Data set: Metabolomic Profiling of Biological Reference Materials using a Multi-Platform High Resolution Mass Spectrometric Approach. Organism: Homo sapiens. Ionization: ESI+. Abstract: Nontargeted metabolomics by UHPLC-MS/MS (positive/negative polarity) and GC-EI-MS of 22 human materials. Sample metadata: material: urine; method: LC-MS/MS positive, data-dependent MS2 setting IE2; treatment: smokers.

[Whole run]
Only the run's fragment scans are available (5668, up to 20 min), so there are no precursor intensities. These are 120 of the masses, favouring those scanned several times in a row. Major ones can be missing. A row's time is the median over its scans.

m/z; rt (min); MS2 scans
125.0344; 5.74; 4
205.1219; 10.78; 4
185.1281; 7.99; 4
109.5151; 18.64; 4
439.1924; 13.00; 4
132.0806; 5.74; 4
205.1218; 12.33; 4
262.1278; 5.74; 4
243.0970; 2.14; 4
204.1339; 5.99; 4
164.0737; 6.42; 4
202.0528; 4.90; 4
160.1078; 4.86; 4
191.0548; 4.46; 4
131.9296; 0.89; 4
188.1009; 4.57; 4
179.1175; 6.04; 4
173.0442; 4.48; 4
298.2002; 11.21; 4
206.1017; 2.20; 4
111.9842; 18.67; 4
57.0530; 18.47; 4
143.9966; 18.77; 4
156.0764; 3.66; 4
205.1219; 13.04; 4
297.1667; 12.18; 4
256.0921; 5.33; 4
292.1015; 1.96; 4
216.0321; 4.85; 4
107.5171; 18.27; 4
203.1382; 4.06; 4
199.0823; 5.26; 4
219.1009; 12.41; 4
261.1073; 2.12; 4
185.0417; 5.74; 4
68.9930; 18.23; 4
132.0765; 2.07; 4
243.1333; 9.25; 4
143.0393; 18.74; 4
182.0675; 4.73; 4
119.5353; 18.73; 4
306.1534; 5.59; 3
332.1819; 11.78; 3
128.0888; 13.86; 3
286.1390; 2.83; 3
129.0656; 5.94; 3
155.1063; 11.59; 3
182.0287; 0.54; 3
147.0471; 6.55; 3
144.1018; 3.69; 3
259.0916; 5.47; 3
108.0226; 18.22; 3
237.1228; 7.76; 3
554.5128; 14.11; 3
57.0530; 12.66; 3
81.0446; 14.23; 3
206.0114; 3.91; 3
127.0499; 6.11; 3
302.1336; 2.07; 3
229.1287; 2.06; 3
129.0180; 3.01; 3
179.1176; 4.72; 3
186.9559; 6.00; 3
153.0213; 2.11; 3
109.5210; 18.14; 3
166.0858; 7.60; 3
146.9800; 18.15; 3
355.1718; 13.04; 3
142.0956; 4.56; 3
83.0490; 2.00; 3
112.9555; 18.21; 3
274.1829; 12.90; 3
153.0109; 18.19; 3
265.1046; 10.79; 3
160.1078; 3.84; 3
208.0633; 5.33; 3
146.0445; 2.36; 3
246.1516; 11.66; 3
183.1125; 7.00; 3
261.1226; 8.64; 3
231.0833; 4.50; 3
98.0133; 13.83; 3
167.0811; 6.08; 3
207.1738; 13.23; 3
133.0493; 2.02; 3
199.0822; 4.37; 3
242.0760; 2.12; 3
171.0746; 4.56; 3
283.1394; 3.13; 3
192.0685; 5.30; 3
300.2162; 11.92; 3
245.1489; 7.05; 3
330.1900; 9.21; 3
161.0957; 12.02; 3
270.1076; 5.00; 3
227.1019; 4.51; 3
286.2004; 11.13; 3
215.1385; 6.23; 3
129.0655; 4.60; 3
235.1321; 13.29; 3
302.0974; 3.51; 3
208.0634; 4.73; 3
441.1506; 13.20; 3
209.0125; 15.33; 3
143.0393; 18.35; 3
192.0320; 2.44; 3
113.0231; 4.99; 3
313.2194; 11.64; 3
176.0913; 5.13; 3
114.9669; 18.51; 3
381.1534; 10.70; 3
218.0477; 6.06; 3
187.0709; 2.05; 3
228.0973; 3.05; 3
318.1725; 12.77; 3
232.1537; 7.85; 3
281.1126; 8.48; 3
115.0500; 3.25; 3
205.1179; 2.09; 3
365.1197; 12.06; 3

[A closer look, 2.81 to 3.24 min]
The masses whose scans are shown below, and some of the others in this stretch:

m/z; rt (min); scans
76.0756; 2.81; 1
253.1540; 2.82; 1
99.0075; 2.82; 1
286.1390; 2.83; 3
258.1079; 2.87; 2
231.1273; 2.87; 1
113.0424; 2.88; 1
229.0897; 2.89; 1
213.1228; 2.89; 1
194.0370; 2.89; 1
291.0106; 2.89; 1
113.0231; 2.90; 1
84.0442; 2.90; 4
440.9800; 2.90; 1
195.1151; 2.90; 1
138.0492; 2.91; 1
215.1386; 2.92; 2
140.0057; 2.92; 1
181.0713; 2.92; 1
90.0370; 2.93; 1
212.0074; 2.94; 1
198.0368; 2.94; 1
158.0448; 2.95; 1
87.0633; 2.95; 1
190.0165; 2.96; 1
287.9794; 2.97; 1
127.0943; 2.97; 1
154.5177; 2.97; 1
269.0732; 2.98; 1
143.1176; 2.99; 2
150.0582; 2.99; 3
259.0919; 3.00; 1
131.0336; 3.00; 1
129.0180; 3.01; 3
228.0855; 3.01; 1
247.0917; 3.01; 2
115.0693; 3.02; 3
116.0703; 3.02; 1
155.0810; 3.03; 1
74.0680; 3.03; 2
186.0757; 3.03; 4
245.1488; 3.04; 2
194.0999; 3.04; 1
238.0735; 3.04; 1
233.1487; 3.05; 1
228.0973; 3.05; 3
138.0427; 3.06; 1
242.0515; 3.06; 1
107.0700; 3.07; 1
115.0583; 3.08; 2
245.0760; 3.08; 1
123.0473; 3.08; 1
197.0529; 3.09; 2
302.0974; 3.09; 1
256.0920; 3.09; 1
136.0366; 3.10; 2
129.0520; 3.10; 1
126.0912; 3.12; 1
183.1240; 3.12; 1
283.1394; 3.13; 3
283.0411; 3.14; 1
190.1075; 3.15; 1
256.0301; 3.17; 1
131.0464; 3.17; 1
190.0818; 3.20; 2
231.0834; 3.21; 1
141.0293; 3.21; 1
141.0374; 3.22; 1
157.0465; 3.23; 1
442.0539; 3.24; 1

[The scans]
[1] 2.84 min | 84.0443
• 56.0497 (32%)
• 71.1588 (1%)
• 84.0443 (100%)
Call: Likely formula C4H5NO ([M+H]+, ion C4H6NO+). A better scan would help confirm this. Confidence 0.76.
Annotated peaks:
84.0443 C4H6NO+ (precursor)
56.0497 C3H6N+ (loss of CO)

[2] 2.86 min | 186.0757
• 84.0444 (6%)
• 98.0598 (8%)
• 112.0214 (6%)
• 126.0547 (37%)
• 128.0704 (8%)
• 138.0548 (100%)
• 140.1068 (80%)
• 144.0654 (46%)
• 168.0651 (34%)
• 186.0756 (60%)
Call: The ion is C8H12NO4+. Confidence 1.00.
Annotated peaks:
186.0756 C8H12NO4+ (precursor)
168.0651 C8H10NO3+ (loss of H2O)
144.0654 C6H10NO3+ (loss of C2H2O)
138.0548 C7H8NO2+ (loss of CH4O2)
128.0704 C6H10NO2+ (loss of C2H2O2)
126.0547 C6H8NO2+ (loss of C2H4O2)
98.0598 C5H8NO+ (loss of C3H4O3)
84.0444 C4H6NO+

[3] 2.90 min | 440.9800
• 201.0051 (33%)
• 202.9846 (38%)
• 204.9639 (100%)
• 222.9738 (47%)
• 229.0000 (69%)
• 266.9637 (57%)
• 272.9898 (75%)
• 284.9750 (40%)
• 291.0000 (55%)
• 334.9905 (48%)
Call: Likely inorganic or metal-containing ion. Confidence 0.80.

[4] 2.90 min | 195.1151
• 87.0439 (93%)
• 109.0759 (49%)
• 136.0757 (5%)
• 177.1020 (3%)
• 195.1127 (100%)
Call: Likely formula C10H14N2O2 ([M+H]+, ion C10H15N2O2+). Confidence 0.86.
Annotated peaks:
195.1127 C10H15N2O2+ (precursor)
136.0757 C8H10NO+ (loss of C2H5NO)
109.0759 C6H9N2+ (loss of C4H6O2)
87.0439 C4H7O2+

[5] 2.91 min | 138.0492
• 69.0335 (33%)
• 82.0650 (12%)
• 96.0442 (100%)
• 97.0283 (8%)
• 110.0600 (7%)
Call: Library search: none. No confident formula.

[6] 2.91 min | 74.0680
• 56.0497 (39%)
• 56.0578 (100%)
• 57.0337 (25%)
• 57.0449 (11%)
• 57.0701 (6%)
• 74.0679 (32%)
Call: The ion is C4H9O+. The selected precursor is its M+1 isotope peak.

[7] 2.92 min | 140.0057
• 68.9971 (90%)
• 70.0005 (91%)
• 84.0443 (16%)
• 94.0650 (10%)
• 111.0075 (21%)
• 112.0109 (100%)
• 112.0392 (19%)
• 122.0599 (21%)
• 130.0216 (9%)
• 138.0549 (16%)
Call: The ion is C6H3O4+. The selected precursor is its M+1 isotope peak.

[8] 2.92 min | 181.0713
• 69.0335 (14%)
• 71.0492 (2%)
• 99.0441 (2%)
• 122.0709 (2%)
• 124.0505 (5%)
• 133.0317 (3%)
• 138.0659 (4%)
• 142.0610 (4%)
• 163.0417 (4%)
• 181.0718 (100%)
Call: Likely formula C7H8N4O2 ([M+H]+, ion C7H9N4O2+). Confidence 0.93.
Possible structures for C7H8N4O2 [M+H]+ (probability):
Theophylline, Cn1c(=O)c2[nH]cnc2n(C)c1=O: 11%
1-methyl-8-methylidene-7,9-dihydro-3H-purine-2,6-dione, C=C1Nc2[nH]c(=O)n(C)c(=O)c2N1: 7%
1,9-dimethyl-3H-purine-2,6-dione, Cn1c(=O)[nH]c2c(ncn2C)c1=O: 5%
Paraxanthine, Cn1c(O)nc2ncn(C)c2c1=O: 4%
not listed: 73%
Annotated peaks:
181.0718 C7H9N4O2+ (precursor)
142.0610 C5H8N3O2+ (loss of C2HN)
138.0659 C6H8N3O+ (loss of HNCO)
124.0505 C5H6N3O+ (loss of C2H3NO)
122.0709 C6H8N3+ (loss of CHNO2)
99.0441 C5H7O2+ (loss of C2H2N4)
71.0492 C4H7O+
69.0335 C4H5O+

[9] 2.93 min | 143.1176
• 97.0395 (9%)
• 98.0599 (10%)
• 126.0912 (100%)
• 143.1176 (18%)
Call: The ion is C7H15N2O+. Confidence 1.00.
Annotated peaks:
143.1176 C7H15N2O+ (precursor)
126.0912 C7H12NO+ (loss of NH3)
98.0599 C5H8NO+ (loss of C2H7N)

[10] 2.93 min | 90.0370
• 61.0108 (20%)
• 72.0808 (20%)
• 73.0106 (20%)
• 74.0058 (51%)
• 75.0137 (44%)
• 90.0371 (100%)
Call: Likely formula C3H7NS ([M+H]+, ion C3H8NS+). Confidence 0.99.
Possible structures for C3H7NS [M+H]+ (probability):
2-methylsulfanylethanimine, CSCC=N: 16%
N-methylsulfanylethenamine, C=CNSC: 4%
methyl ethanimidothioate, CSC(C)=N: 4%
not listed: 76%
Annotated peaks:
90.0371 C3H8NS+ (precursor)
74.0058 C2H4NS+ (loss of CH4)
73.0106 C3H5S+ (loss of NH3)
61.0108 C2H5S+ (loss of CH3N)

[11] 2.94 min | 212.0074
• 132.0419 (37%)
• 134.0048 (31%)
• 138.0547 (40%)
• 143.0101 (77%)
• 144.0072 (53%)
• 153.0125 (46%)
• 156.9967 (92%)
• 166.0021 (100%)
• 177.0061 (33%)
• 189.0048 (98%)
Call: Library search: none. No confident formula. Mass differences fit CH2O2 to 166.0021, HPO3 to 132.0419.

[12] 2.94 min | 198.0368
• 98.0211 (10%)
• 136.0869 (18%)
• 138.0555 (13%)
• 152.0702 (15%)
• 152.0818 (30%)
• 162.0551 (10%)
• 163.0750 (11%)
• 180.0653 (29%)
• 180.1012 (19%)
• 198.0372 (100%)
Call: The ion is C6H9NNaO5+. This ion alone may not settle the call.

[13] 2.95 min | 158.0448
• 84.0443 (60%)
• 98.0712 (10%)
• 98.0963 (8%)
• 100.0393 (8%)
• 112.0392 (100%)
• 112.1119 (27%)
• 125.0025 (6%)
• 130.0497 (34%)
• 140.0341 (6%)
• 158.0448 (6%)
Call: The ion is C6H8NO4+. Confidence 1.00.
Possible structures for C6H9NO5 [M+H-H2O]+ (probability):
succinylglycine, O=C(O)CCC(=O)NCC(=O)O: 40%
not listed: 60%
Annotated peaks:
158.0448 C6H8NO4+ (precursor)
140.0341 C6H6NO3+ (loss of H2O)
130.0497 C5H8NO3+ (loss of CO)
112.0392 C5H6NO2+ (loss of CH2O2)
100.0393 C4H6NO2+ (loss of C2H2O2)
84.0443 C4H6NO+ (loss of C2H2O3)

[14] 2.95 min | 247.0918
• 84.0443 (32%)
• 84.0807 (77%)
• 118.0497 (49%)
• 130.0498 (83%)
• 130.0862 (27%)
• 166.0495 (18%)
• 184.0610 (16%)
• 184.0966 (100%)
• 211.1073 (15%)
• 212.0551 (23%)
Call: Likely formula C9H14N2O6 ([M+H]+, ion C9H15N2O6+). Confidence 0.99. Class: Carboxylic acids and derivatives.
Possible structures for C9H14N2O6 [M+H]+ (probability):
succinylglutamine, NC(=O)CCC(NC(=O)CCC(=O)O)C(=O)O: 43%
2-[(4-amino-4-oxobutanoyl)amino]pentanedioic acid, NC(=O)CCC(=O)NC(CCC(=O)O)C(=O)O: 8%
not listed: 49%
Annotated peaks:
212.0551 C9H10NO5+ (loss of H2O + NH3)
184.0610 C8H10NO4+ (loss of CH5NO2)
166.0495 C8H8NO3+
130.0862 C6H12NO2+
130.0498 C5H8NO3+
118.0497 C4H8NO3+
84.0807 C5H10N+
84.0443 C4H6NO+

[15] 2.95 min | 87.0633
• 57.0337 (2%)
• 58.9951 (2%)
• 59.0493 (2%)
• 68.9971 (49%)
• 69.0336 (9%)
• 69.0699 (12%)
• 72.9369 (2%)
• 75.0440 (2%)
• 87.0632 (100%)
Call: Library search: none. No confident formula.

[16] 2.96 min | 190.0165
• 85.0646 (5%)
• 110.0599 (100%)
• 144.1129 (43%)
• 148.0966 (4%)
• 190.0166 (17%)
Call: Likely formula C6H7NO4S ([M+H]+, ion C6H8NO4S+). Confidence 0.96.
Annotated peaks:
190.0166 C6H8NO4S+ (precursor)
110.0599 C6H8NO+ (loss of SO3)

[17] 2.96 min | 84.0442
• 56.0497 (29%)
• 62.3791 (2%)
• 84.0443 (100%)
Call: Likely formula C4H5NO ([M+H]+, ion C4H6NO+). A better scan would help confirm this. Confidence 0.84.
Possible structures for C4H5NO [M+H]+ (probability):
3-methylideneazetidin-2-one, C=C1CNC1=O: 7%
allyl isocyanate, C=CCN=C=O: 4%
3-ethenylaziridin-2-one, C=CC1NC1=O: 3%
not listed: 86%
Annotated peaks:
84.0443 C4H6NO+ (precursor)
56.0497 C3H6N+ (loss of CO)

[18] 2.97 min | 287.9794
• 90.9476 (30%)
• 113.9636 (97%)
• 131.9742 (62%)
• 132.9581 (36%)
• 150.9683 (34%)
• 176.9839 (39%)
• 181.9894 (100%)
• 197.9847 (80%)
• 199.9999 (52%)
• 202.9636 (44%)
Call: Likely inorganic or metal-containing ion. Confidence 0.80.

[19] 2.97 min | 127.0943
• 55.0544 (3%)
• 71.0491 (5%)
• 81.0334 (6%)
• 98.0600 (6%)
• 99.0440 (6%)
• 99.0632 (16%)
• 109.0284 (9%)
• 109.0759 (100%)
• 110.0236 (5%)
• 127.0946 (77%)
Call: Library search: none. No confident formula. Mass differences fit C2H4 to 99.0632.

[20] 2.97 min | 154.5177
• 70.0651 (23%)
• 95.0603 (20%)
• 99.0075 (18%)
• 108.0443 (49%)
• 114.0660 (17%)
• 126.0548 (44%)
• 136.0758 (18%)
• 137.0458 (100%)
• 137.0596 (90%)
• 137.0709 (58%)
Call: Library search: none. No confident formula.

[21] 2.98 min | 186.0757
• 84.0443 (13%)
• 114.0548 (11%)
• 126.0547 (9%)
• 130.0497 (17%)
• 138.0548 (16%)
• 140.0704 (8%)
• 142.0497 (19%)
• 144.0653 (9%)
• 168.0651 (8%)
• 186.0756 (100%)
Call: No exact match. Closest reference: N-acetylglucosamine, CC(=O)NC1C(O)OC(CO)C(O)C1O ([M+H-H2O]+ 204.0866), shifted by -18.0106 (-H2O). That gives C8H12NO4+. The link is tentative.
Annotated peaks:
186.0756 C8H12NO4+ (precursor)
168.0651 C8H10NO3+ (loss of H2O)
144.0653 C6H10NO3+ (loss of C2H2O)
142.0497 C6H8NO3+ (loss of C2H4O)
140.0704 C7H10NO2+ (loss of CH2O2)
138.0548 C7H8NO2+ (loss of CH4O2)
130.0497 C5H8NO3+ (loss of C3H4O)
126.0547 C6H8NO2+ (loss of C2H4O2)
114.0548 C5H8NO2+ (loss of C3H4O2)
84.0443 C4H6NO+

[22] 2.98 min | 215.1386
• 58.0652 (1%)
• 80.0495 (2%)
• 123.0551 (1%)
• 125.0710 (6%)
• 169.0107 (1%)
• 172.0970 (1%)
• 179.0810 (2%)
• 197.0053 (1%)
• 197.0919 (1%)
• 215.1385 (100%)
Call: The ion is C10H19N2O3+. A better scan would help confirm this. Confidence 0.97.
Annotated peaks:
215.1385 C10H19N2O3+ (precursor)
172.0970 C8H14NO3+ (loss of C2H5N)
125.0710 C6H9N2O+ (loss of C4H10O2)
80.0495 C5H6N+
58.0652 C3H8N+

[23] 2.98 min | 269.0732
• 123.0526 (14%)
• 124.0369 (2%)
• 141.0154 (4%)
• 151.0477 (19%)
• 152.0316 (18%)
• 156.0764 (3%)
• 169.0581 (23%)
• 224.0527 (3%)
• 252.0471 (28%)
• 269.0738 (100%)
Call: Likely formula C9H14N2O6 ([M+Na]+, ion C9H14N2NaO6+). This ion alone may not settle the call. Confidence 0.85.
Annotated peaks:
269.0738 C9H14N2NaO6+ (precursor)
252.0471 C9H11NNaO6+ (loss of NH3)
224.0527 C8H11NNaO5+ (loss of CH3NO)
169.0581 C5H10N2NaO3+
152.0316 C5H7NNaO3+
151.0477 C5H8N2NaO2+
141.0154 C4H6NaO4+
124.0369 C4H7NNaO2+
123.0526 C4H8N2NaO+

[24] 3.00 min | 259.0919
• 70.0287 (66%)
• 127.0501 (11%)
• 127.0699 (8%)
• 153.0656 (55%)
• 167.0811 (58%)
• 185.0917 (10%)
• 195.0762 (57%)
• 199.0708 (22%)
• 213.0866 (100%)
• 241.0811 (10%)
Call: Likely formula C10H14N2O6 ([M+H]+, ion C10H15N2O6+). Confidence 0.94. Class: Carboxylic acids and derivatives.
Possible structures for C10H14N2O6 [M+H]+ (probability):
O=C(O)CCC1N=C(O)C(CCC(=O)O)N=C1O: 13%
not listed: 87%
Annotated peaks:
241.0811 C10H13N2O5+ (loss of H2O)
213.0866 C9H13N2O4+ (loss of CH2O2)
199.0708 C8H11N2O4+ (loss of C2H4O2)
195.0762 C9H11N2O3+ (loss of CH2O2 + H2O)
185.0917 C8H13N2O3+ (loss of C2H2O3)
167.0811 C8H11N2O2+ (loss of C2H4O4)
153.0656 C7H9N2O2+
127.0501 C5H7N2O2+
70.0287 C3H4NO+

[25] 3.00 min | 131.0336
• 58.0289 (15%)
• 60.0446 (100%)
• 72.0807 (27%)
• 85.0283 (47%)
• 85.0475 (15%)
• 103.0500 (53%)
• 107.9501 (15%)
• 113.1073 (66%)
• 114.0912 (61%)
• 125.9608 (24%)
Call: Likely formula C5H6O4 ([M+H]+, ion C5H7O4+). Much of the strong signal is not assigned to this ion.

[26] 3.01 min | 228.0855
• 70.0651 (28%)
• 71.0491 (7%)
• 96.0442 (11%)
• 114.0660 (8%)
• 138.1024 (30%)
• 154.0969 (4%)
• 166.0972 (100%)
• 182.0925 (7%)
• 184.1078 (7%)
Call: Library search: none. No confident formula. Mass differences fit C5H8O4 to 96.0442. By mass alone: 96.0442 C5H6NO+, 71.0491 C4H7O+, 70.0651 C4H8N+. Commonly read as 70.0651 (proline immonium), though other structures fit.

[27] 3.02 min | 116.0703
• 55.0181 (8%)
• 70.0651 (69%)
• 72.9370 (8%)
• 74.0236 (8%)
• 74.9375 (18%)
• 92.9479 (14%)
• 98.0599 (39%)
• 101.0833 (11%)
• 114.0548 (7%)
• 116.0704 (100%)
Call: The ion is C5H10NO2+. May be an in-source fragment. Confidence 1.00.
Annotated peaks:
116.0704 C5H10NO2+ (precursor)
98.0599 C5H8NO+ (loss of H2O)
74.0236 C2H4NO2+ (loss of C3H6)
70.0651 C4H8N+ (loss of CH2O2)
55.0181 C3H3O+ (loss of C2H7NO)

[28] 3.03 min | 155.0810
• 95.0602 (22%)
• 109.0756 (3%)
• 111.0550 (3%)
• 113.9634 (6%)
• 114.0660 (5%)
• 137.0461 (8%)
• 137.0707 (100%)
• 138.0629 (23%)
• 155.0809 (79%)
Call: Likely formula C7H10N2O2 ([M+H]+, ion C7H11N2O2+). Confidence 0.95.
Annotated peaks:
155.0809 C7H11N2O2+ (precursor)
137.0707 C7H9N2O+ (loss of H2O)
95.0602 C5H7N2+ (loss of C2H4O2)

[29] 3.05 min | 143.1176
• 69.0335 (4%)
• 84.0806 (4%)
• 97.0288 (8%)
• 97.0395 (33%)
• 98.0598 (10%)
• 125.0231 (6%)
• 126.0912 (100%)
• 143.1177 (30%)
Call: Likely formula C7H14N2O ([M+H]+, ion C7H15N2O+). Confidence 0.85.
Annotated peaks:
143.1177 C7H15N2O+ (precursor)
126.0912 C7H12NO+ (loss of NH3)
98.0598 C5H8NO+ (loss of C2H7N)
84.0806 C5H10N+ (loss of C2H5NO)

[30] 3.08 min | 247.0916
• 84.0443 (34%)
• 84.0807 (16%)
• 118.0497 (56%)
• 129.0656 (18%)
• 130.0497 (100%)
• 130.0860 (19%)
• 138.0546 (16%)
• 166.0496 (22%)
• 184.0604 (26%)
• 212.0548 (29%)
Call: Likely formula C9H14N2O6 ([M+H]+, ion C9H15N2O6+). Confidence 1.00.
Possible structures for C9H14N2O6 [M+H]+ (probability):
succinylglutamine, NC(=O)CCC(NC(=O)CCC(=O)O)C(=O)O: 43%
2-[(4-amino-4-oxobutanoyl)amino]pentanedioic acid, NC(=O)CCC(=O)NC(CCC(=O)O)C(=O)O: 8%
not listed: 49%
Annotated peaks:
212.0548 C9H10NO5+ (loss of H2O + NH3)
184.0604 C8H10NO4+ (loss of CH5NO2)
166.0496 C8H8NO3+
138.0546 C7H8NO2+
130.0860 C6H12NO2+
130.0497 C5H8NO3+
129.0656 C5H9N2O2+
118.0497 C4H8NO3+
84.0807 C5H10N+
84.0443 C4H6NO+

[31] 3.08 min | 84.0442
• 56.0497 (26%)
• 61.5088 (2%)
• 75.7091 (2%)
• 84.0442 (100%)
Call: Likely formula C4H5NO ([M+H]+, ion C4H6NO+). A better scan would help confirm this. Confidence 0.75.
Annotated peaks:
84.0442 C4H6NO+ (precursor)
56.0497 C3H6N+ (loss of CO)

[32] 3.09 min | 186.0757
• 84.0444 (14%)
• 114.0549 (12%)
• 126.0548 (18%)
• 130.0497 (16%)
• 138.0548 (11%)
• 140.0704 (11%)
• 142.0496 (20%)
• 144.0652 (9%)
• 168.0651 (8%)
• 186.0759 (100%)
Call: The ion is C8H12NO4+. Confidence 1.00.
Annotated peaks:
186.0759 C8H12NO4+ (precursor)
168.0651 C8H10NO3+ (loss of H2O)
144.0652 C6H10NO3+ (loss of C2H2O)
142.0496 C6H8NO3+ (loss of C2H4O)
140.0704 C7H10NO2+ (loss of CH2O2)
138.0548 C7H8NO2+ (loss of CH4O2)
130.0497 C5H8NO3+ (loss of C3H4O)
126.0548 C6H8NO2+ (loss of C2H4O2)
114.0549 C5H8NO2+ (loss of C3H4O2)
84.0444 C4H6NO+

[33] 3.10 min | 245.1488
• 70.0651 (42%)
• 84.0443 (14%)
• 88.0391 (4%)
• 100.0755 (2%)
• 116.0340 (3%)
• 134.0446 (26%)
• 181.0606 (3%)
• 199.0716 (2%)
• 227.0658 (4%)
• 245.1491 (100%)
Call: Tentative composition C11H21N2O4+. Confidence 0.51.
Annotated peaks:
245.1491 C11H21N2O4+ (precursor)
134.0446 C4H8NO4+
116.0340 C4H6NO3+
100.0755 C5H10NO+
88.0391 C3H6NO2+
84.0443 C4H6NO+
70.0651 C4H8N+

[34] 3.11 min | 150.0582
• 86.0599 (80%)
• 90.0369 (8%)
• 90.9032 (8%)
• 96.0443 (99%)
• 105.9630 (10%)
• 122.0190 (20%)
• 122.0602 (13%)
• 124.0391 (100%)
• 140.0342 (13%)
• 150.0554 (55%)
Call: Likely formula C5H11NO2S ([M+H]+, ion C5H12NO2S+). A better scan would help confirm this. Confidence 0.80.
Annotated peaks:
96.0443 C5H6NO+
90.0369 C3H8NS+ (loss of C2H4O2)
86.0599 C4H8NO+ (loss of CH4OS)

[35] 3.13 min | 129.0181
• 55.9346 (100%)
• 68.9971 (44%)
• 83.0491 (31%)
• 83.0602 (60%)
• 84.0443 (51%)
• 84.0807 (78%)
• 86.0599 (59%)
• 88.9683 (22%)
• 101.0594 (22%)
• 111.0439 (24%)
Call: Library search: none. No confident formula. Mass differences fit C2H4O2 to 68.9971.

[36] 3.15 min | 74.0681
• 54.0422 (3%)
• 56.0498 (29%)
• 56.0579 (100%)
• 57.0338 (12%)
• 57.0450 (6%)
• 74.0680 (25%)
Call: The ion is C4H9O+. The selected precursor is its M+1 isotope peak.

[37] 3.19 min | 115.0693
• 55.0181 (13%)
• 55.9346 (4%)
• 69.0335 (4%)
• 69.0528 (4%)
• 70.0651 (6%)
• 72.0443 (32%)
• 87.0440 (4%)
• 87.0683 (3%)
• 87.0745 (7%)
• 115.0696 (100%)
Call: Likely formula C4H7N3O ([M+H]+, ion C4H8N3O+). The selected precursor is its M+1 isotope peak. Confidence 0.73.

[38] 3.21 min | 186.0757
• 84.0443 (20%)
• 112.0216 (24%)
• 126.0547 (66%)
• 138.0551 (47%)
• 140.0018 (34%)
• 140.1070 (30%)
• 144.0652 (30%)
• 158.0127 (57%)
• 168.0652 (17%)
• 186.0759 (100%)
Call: The ion is C8H12NO4+. Confidence 1.00.
Annotated peaks:
186.0759 C8H12NO4+ (precursor)
168.0652 C8H10NO3+ (loss of H2O)
144.0652 C6H10NO3+ (loss of C2H2O)
138.0551 C7H8NO2+ (loss of CH4O2)
126.0547 C6H8NO2+ (loss of C2H4O2)
84.0443 C4H6NO+

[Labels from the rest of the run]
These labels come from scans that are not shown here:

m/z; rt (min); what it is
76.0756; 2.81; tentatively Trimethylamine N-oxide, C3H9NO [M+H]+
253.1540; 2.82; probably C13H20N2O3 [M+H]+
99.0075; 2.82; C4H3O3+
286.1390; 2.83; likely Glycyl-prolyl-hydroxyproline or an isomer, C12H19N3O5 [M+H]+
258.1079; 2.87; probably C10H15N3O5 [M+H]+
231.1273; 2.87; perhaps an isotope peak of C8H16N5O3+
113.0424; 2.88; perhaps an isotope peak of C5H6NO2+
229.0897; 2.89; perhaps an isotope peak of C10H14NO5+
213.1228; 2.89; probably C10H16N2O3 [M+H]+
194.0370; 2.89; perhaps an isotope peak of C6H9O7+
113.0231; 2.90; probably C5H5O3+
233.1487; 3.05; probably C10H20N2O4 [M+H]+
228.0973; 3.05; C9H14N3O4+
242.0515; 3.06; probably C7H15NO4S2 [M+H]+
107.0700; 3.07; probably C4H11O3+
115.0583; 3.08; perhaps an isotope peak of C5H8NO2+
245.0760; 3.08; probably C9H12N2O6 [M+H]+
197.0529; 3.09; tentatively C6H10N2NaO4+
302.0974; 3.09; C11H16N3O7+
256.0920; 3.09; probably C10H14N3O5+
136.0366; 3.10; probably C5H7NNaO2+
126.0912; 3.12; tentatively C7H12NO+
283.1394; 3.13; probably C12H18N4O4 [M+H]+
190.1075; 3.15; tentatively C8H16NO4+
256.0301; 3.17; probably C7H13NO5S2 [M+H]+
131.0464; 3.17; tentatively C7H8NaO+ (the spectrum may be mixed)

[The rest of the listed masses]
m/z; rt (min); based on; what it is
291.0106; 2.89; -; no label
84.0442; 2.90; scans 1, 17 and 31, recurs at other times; probably C4H5NO [M+H]+ (perhaps background, or a peak's tail)
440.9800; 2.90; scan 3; probably an inorganic or metal-containing ion
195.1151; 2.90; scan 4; probably C10H14N2O2 [M+H]+
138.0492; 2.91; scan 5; no label
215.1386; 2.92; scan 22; probably C10H19N2O3+
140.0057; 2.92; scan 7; perhaps an isotope peak of C6H3O4+
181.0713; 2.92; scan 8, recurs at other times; probably C7H8N4O2 [M+H]+ (perhaps background, or a peak's tail)
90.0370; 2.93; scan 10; probably C3H7NS [M+H]+
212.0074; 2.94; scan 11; no label
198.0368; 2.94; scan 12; probably C6H9NNaO5+
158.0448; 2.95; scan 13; C6H8NO4+
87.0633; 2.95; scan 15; no label
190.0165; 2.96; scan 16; probably C6H7NO4S [M+H]+
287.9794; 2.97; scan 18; probably an inorganic or metal-containing ion
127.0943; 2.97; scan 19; no label
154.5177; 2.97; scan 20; no label
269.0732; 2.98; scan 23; probably C9H14N2O6 [M+Na]+
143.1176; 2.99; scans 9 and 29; probably C7H14N2O [M+H]+
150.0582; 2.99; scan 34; probably C5H11NO2S [M+H]+
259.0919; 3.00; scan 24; probably C10H14N2O6 [M+H]+
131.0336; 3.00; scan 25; probably C5H6O4 [M+H]+ (the spectrum may be mixed)
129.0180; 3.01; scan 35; no label
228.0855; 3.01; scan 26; no label
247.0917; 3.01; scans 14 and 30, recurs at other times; probably C9H14N2O6 [M+H]+ (perhaps background, or a peak's tail)
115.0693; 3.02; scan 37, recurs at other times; perhaps an isotope peak of C4H8N3O+ (perhaps background, or a peak's tail)
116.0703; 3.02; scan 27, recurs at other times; C5H10NO2+ (perhaps background, or a peak's tail)
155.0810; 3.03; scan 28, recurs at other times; probably C7H10N2O2 [M+H]+ (perhaps background, or a peak's tail)
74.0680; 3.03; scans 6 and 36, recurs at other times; perhaps an isotope peak of C4H9O+ (perhaps background, or a peak's tail)
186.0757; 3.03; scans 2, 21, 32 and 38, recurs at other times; C8H12NO4+ (perhaps background, or a peak's tail)
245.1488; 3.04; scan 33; tentatively C11H21N2O4+
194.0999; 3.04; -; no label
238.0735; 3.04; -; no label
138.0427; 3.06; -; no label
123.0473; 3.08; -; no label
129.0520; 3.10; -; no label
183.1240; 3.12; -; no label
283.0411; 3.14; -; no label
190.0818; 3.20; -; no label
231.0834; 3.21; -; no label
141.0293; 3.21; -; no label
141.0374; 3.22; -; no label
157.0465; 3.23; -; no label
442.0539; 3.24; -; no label